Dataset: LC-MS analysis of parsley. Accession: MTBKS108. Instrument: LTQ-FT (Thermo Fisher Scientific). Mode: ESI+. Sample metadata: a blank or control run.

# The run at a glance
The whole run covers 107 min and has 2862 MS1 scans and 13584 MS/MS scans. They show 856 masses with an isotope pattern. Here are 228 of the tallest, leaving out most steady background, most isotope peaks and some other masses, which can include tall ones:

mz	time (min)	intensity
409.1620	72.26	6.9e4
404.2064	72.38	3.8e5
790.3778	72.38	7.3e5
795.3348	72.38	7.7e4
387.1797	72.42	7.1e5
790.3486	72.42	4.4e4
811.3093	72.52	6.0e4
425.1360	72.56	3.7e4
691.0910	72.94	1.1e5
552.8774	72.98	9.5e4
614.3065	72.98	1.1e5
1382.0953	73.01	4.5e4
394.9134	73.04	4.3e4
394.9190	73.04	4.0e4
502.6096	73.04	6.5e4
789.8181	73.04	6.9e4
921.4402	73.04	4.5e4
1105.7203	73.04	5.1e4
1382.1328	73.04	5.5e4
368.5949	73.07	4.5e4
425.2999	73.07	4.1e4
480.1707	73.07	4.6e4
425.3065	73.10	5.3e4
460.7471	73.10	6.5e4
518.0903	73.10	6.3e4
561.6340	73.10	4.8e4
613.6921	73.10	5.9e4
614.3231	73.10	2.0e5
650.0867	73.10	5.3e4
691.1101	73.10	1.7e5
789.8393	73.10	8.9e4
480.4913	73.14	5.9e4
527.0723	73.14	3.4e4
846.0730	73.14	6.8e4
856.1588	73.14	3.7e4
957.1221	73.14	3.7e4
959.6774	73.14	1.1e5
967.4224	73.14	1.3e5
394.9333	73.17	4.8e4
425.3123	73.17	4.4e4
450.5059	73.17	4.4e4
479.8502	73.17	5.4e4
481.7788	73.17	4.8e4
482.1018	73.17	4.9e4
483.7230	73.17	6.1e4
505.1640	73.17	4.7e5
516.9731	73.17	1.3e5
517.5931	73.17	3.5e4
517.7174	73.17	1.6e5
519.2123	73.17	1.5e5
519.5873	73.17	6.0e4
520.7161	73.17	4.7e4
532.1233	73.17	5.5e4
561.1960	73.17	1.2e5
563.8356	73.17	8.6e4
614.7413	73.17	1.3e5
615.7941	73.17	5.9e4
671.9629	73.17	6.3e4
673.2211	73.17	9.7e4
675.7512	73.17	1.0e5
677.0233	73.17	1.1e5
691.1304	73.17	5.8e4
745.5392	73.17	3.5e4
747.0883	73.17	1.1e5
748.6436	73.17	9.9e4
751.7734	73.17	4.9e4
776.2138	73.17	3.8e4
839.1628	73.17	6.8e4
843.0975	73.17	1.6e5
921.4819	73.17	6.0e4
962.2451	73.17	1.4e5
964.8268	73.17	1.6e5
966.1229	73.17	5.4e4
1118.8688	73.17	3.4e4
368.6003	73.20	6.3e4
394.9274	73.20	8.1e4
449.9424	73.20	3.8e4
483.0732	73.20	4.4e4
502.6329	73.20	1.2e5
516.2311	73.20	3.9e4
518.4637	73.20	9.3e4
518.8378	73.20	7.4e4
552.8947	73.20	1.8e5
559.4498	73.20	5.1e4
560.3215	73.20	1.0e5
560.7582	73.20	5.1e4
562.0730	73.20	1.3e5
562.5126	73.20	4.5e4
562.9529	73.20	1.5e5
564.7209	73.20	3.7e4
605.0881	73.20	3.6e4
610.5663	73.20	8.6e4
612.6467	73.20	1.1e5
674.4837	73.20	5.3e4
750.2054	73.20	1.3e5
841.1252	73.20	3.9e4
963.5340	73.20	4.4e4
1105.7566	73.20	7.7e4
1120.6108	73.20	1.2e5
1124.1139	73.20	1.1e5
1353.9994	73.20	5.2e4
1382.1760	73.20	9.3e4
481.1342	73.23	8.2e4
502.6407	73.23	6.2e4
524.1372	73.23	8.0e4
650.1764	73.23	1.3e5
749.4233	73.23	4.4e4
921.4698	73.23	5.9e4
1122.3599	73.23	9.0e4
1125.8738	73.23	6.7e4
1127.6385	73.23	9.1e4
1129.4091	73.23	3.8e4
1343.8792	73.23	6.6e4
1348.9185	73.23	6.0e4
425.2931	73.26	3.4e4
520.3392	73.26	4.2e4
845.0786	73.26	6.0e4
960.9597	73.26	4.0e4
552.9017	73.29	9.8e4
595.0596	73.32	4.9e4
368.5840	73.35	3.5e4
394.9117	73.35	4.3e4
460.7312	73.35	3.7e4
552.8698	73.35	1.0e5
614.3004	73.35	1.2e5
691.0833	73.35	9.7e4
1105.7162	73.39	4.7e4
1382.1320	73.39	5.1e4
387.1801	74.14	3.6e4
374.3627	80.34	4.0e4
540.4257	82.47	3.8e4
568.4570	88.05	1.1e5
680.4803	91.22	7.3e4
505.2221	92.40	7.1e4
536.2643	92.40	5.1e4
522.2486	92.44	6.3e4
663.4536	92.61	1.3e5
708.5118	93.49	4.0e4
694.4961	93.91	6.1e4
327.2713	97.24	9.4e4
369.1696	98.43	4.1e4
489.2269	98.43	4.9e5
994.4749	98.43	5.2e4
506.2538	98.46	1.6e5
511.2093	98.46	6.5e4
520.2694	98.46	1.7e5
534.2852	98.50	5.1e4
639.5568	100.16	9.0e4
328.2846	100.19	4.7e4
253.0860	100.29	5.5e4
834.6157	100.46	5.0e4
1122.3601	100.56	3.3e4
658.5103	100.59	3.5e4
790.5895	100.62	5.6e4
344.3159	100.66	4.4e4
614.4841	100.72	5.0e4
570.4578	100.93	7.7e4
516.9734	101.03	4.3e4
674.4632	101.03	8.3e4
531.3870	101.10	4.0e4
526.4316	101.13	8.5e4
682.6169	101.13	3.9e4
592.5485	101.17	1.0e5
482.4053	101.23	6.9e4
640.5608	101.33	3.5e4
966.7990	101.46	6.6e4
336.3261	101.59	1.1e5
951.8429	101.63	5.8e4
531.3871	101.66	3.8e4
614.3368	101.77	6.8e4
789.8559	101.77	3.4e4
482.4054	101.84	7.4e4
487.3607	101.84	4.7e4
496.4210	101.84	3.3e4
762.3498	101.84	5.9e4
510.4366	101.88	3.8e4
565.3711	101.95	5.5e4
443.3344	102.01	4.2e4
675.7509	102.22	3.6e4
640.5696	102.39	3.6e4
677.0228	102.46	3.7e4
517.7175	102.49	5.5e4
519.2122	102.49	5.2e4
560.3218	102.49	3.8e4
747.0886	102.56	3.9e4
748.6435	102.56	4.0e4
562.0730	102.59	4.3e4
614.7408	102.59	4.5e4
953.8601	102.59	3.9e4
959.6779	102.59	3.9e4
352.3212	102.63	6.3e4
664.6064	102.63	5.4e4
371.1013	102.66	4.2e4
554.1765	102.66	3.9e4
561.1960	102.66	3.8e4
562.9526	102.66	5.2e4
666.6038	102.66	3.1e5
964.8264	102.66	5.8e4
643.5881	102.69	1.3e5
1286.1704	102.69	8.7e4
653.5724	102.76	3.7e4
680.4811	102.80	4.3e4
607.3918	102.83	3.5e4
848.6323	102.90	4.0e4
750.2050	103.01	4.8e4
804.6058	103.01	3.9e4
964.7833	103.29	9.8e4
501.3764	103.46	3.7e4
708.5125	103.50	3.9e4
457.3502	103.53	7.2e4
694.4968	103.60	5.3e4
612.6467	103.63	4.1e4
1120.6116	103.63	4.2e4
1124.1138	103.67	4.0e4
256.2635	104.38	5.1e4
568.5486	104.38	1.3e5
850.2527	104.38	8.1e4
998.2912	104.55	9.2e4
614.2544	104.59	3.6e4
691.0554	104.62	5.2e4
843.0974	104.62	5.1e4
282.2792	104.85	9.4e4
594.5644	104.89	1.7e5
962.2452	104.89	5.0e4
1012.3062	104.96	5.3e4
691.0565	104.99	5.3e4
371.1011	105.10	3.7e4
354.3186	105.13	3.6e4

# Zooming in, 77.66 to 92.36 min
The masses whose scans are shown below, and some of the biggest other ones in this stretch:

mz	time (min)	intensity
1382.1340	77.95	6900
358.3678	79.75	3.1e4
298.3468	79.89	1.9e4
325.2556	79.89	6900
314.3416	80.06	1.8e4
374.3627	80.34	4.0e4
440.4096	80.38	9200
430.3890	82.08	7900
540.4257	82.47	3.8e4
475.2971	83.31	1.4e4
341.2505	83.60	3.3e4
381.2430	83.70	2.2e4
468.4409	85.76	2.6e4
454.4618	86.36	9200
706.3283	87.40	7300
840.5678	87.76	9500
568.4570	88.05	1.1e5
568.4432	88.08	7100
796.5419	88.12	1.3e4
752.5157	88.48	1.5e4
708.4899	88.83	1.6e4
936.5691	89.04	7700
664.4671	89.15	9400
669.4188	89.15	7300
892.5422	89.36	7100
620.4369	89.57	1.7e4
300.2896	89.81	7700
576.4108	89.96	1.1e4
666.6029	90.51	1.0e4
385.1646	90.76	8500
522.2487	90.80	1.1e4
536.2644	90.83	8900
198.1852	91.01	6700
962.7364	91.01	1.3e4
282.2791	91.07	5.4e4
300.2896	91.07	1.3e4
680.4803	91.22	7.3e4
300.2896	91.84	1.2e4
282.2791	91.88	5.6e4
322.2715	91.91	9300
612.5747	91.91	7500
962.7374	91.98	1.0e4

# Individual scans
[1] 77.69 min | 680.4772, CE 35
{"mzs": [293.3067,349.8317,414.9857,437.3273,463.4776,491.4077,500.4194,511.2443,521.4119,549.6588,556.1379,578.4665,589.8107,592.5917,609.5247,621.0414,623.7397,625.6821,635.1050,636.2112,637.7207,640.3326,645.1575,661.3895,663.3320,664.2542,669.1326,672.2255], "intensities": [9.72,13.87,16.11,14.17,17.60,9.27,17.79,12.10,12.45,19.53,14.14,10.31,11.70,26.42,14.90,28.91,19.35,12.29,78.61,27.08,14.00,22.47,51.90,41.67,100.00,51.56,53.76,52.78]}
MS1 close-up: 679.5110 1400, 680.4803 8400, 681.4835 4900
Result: Ion formula probably C42H67NO4P+. Another ion of the same compound would help confirm this. Much of the strong signal is not assigned to this ion.

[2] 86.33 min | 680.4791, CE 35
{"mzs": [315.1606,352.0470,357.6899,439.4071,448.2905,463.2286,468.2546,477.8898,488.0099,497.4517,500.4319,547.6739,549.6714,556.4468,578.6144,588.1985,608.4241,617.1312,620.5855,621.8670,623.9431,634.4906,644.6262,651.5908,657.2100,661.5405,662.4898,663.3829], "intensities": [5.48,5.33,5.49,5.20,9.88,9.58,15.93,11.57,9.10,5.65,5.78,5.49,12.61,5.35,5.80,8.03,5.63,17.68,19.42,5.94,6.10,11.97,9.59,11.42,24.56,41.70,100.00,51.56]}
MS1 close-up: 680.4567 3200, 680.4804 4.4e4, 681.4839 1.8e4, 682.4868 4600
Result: Ion formula C42H67NO4P+; adduct and structure open. Another ion of the same compound would help confirm this. Much of the strong signal is not assigned to this ion.

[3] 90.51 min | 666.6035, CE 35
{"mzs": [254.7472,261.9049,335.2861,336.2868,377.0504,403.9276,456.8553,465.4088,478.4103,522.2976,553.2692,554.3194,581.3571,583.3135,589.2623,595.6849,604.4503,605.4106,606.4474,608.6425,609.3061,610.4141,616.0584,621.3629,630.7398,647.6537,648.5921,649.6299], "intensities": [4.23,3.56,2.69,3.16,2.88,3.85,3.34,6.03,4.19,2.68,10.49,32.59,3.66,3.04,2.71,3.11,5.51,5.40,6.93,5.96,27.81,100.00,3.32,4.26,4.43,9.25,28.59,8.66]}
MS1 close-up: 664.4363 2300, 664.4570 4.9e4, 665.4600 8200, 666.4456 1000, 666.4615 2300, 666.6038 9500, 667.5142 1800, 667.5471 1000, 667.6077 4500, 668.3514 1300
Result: Precursor loses H2O to 648.5921. Ion formula probably C41H80NO5+. Much of the strong signal is not assigned to this ion.

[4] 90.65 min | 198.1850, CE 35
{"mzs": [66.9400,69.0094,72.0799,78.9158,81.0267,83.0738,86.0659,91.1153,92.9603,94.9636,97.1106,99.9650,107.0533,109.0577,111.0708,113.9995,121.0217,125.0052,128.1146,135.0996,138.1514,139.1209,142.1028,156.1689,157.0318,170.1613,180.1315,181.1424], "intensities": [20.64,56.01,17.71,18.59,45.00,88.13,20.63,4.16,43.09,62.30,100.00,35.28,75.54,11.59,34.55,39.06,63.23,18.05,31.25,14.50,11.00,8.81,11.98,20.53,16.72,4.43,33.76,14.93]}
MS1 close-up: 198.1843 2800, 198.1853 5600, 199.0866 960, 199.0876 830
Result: Ion formula probably C12H24NO+. Much of the strong signal is not assigned to this ion.

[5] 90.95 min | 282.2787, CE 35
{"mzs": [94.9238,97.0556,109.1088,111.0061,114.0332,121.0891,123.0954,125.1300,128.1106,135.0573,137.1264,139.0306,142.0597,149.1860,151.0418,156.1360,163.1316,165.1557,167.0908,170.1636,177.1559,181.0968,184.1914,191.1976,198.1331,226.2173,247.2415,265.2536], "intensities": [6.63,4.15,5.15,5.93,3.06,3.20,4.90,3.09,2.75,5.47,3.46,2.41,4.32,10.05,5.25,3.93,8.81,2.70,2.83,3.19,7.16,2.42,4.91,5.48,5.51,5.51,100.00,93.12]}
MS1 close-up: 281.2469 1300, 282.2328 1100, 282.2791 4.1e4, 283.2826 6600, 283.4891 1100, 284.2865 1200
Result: Assigned product ions: 265.2536 C18H33O+, 247.2415 C18H31+, 226.2173 C14H28NO+. Ion formula C18H36NO+; adduct and structure open. (p = 0.96)

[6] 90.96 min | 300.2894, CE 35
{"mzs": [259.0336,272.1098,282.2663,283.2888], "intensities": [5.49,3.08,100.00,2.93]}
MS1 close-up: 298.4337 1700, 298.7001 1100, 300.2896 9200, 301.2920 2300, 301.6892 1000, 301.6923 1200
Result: Ion formula C18H38NO2+; adduct and structure open. Much of the strong signal is not assigned to this ion.

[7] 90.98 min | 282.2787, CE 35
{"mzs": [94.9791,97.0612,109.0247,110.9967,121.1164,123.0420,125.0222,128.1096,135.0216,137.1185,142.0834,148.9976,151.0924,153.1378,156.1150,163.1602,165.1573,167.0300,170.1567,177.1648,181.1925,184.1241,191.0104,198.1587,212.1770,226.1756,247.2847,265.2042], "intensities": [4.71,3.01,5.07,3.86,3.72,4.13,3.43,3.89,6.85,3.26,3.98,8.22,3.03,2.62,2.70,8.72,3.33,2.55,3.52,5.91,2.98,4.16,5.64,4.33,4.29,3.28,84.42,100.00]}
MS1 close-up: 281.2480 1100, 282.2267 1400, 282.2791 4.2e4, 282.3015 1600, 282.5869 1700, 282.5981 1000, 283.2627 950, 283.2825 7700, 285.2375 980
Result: Ion formula C18H36NO+; adduct and structure open. This scan alone may not settle the call. Much of the strong signal is not assigned to this ion.

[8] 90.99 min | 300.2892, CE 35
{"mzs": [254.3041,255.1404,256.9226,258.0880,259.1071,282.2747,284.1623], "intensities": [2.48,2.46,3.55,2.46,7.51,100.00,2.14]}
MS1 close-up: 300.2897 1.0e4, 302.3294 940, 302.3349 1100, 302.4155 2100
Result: Ion formula C18H38NO2+; adduct and structure open.

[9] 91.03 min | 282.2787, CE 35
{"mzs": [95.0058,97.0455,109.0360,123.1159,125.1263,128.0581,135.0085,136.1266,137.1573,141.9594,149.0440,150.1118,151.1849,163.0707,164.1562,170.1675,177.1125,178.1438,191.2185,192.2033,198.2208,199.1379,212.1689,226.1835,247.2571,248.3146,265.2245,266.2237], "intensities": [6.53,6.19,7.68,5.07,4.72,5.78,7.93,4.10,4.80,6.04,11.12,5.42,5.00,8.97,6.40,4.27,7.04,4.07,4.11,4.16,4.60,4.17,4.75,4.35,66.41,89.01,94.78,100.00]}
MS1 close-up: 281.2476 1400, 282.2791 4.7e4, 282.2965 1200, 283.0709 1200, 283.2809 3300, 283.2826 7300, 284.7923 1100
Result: Assigned product ions: 198.2208 C13H28N+, 123.1159 C9H15+. Ion formula probably C18H36NO+. Much of the strong signal is not assigned to this ion.

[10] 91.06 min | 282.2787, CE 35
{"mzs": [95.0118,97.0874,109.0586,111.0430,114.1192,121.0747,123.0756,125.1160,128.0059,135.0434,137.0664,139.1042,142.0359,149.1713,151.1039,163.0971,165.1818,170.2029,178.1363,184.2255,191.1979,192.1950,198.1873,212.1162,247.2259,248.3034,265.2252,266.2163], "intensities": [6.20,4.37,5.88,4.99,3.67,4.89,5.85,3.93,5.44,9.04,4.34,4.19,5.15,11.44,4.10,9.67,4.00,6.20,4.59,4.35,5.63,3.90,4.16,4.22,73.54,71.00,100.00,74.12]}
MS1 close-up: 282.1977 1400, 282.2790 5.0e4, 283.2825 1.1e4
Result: Ion formula C18H36NO+; adduct and structure open. This scan alone may not settle the call. Much of the strong signal is not assigned to this ion.

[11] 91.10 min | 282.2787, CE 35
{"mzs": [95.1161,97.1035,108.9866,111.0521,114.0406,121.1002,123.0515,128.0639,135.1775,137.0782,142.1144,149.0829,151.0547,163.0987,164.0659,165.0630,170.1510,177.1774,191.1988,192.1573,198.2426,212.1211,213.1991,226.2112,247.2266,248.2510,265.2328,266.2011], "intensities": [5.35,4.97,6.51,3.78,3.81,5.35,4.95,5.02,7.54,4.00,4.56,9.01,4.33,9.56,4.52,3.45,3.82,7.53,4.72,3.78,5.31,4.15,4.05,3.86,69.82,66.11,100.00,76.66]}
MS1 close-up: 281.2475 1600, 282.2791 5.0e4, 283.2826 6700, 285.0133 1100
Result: Ion formula C18H36NO+; adduct and structure open. This scan alone may not settle the call. Much of the strong signal is not assigned to this ion.

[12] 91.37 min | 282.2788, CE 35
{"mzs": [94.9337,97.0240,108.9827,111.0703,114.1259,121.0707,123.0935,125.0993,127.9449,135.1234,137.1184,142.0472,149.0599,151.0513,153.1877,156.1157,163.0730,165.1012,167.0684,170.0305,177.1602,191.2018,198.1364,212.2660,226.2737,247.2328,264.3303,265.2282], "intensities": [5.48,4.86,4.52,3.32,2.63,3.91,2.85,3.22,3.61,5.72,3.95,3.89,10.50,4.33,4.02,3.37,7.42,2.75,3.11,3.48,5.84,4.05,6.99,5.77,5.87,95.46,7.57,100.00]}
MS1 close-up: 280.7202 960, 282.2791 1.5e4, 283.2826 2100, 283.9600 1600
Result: Ion formula probably C18H36NO+. Much of the strong signal is not assigned to this ion.

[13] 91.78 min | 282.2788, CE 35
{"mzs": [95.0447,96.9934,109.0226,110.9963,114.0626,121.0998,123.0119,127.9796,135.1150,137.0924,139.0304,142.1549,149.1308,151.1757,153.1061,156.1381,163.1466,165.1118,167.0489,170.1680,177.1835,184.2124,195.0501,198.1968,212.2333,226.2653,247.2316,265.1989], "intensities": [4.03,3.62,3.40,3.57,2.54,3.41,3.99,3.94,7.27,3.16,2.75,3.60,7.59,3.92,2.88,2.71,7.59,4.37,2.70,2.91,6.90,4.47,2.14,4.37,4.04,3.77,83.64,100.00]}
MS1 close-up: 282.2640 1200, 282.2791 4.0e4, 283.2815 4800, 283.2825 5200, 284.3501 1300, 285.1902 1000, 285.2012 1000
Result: Ion formula probably C18H36NO+. Another ion of the same compound would help confirm this. Much of the strong signal is not assigned to this ion.

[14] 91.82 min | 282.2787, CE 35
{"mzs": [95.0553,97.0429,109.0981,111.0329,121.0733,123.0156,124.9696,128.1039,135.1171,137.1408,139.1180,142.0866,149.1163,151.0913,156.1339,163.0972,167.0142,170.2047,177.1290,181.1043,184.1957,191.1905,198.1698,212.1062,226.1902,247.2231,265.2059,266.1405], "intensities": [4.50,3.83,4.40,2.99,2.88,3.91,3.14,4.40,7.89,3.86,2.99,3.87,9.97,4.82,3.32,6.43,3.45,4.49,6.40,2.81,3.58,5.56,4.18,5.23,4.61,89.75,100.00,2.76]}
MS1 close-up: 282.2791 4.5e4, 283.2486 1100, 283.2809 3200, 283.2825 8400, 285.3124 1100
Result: Ion formula probably C18H36NO+. Another ion of the same compound would help confirm this. Much of the strong signal is not assigned to this ion.

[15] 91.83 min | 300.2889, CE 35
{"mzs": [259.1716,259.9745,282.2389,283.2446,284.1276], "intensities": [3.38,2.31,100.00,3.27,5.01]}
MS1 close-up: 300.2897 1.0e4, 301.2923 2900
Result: Ion formula probably C18H38NO2+. This scan alone may not settle the call. Much of the strong signal is not assigned to this ion.

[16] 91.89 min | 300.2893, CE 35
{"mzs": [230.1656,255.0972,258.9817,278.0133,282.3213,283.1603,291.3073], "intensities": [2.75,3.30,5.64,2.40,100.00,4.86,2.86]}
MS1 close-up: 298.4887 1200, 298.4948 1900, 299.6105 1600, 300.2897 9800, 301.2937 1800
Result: Ion formula probably C18H38NO2+. Much of the strong signal is not assigned to this ion.

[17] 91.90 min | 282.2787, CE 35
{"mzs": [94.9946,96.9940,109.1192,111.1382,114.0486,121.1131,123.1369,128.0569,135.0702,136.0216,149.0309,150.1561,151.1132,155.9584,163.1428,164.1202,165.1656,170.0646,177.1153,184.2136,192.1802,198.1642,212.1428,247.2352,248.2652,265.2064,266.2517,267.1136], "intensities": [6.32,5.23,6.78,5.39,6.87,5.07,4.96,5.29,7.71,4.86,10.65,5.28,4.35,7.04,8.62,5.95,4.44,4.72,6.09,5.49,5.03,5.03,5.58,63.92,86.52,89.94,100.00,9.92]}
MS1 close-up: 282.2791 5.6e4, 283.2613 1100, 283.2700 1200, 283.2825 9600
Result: Ion formula probably C18H36NO+. Another ion of the same compound would help confirm this. Much of the strong signal is not assigned to this ion.

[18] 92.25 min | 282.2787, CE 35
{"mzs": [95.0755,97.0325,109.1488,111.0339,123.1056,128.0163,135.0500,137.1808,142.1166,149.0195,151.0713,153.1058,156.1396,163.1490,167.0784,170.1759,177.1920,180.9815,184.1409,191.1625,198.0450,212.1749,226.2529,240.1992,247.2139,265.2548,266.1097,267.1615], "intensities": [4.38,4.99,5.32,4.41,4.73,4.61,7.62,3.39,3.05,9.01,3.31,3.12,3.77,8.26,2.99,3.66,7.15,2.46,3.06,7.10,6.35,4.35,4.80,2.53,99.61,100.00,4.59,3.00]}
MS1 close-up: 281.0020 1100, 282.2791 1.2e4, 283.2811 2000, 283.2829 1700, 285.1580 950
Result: Ion formula probably C18H36NO+.

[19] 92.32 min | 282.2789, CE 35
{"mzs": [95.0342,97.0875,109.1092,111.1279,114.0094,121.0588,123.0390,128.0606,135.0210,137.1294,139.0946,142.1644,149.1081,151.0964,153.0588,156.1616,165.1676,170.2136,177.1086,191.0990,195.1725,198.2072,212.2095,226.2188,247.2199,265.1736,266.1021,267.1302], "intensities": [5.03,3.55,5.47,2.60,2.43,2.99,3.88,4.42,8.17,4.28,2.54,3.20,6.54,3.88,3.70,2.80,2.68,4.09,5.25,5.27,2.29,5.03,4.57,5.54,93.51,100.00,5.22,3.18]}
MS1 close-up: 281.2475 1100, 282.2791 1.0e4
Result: Ion formula probably C18H36NO+. Much of the strong signal is not assigned to this ion.

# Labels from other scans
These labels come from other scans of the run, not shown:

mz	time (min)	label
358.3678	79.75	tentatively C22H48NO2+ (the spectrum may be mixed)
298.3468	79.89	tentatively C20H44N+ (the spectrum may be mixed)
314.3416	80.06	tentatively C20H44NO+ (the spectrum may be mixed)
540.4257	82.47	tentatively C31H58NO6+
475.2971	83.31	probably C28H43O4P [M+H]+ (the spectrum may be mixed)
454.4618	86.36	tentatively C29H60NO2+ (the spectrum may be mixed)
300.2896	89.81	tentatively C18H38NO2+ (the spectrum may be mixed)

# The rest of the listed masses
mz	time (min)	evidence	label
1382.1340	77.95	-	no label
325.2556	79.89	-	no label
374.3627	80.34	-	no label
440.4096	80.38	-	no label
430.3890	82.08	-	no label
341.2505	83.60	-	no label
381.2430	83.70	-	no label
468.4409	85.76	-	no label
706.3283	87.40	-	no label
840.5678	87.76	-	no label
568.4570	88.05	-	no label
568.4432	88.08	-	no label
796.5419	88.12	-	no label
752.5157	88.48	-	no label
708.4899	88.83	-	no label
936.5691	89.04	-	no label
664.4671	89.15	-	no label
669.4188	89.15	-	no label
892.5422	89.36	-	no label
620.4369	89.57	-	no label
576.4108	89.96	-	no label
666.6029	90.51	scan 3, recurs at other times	tentatively C41H80NO5+ (the spectrum may be mixed) (perhaps background, or a peak's tail)
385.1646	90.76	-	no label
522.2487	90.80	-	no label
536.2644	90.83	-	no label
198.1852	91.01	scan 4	tentatively C12H24NO+ (the spectrum may be mixed)
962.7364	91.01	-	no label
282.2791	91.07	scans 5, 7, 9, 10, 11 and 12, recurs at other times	C18H36NO+ (perhaps background, or a peak's tail)
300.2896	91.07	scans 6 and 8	probably C18H38NO2+ (the spectrum may be mixed)
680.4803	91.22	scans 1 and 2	tentatively C42H67NO4P+ (the spectrum may be mixed)
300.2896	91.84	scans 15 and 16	tentatively C18H38NO2+ (the spectrum may be mixed)
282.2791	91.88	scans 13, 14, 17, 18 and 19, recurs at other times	tentatively C18H36NO+ (the spectrum may be mixed) (perhaps background, or a peak's tail)
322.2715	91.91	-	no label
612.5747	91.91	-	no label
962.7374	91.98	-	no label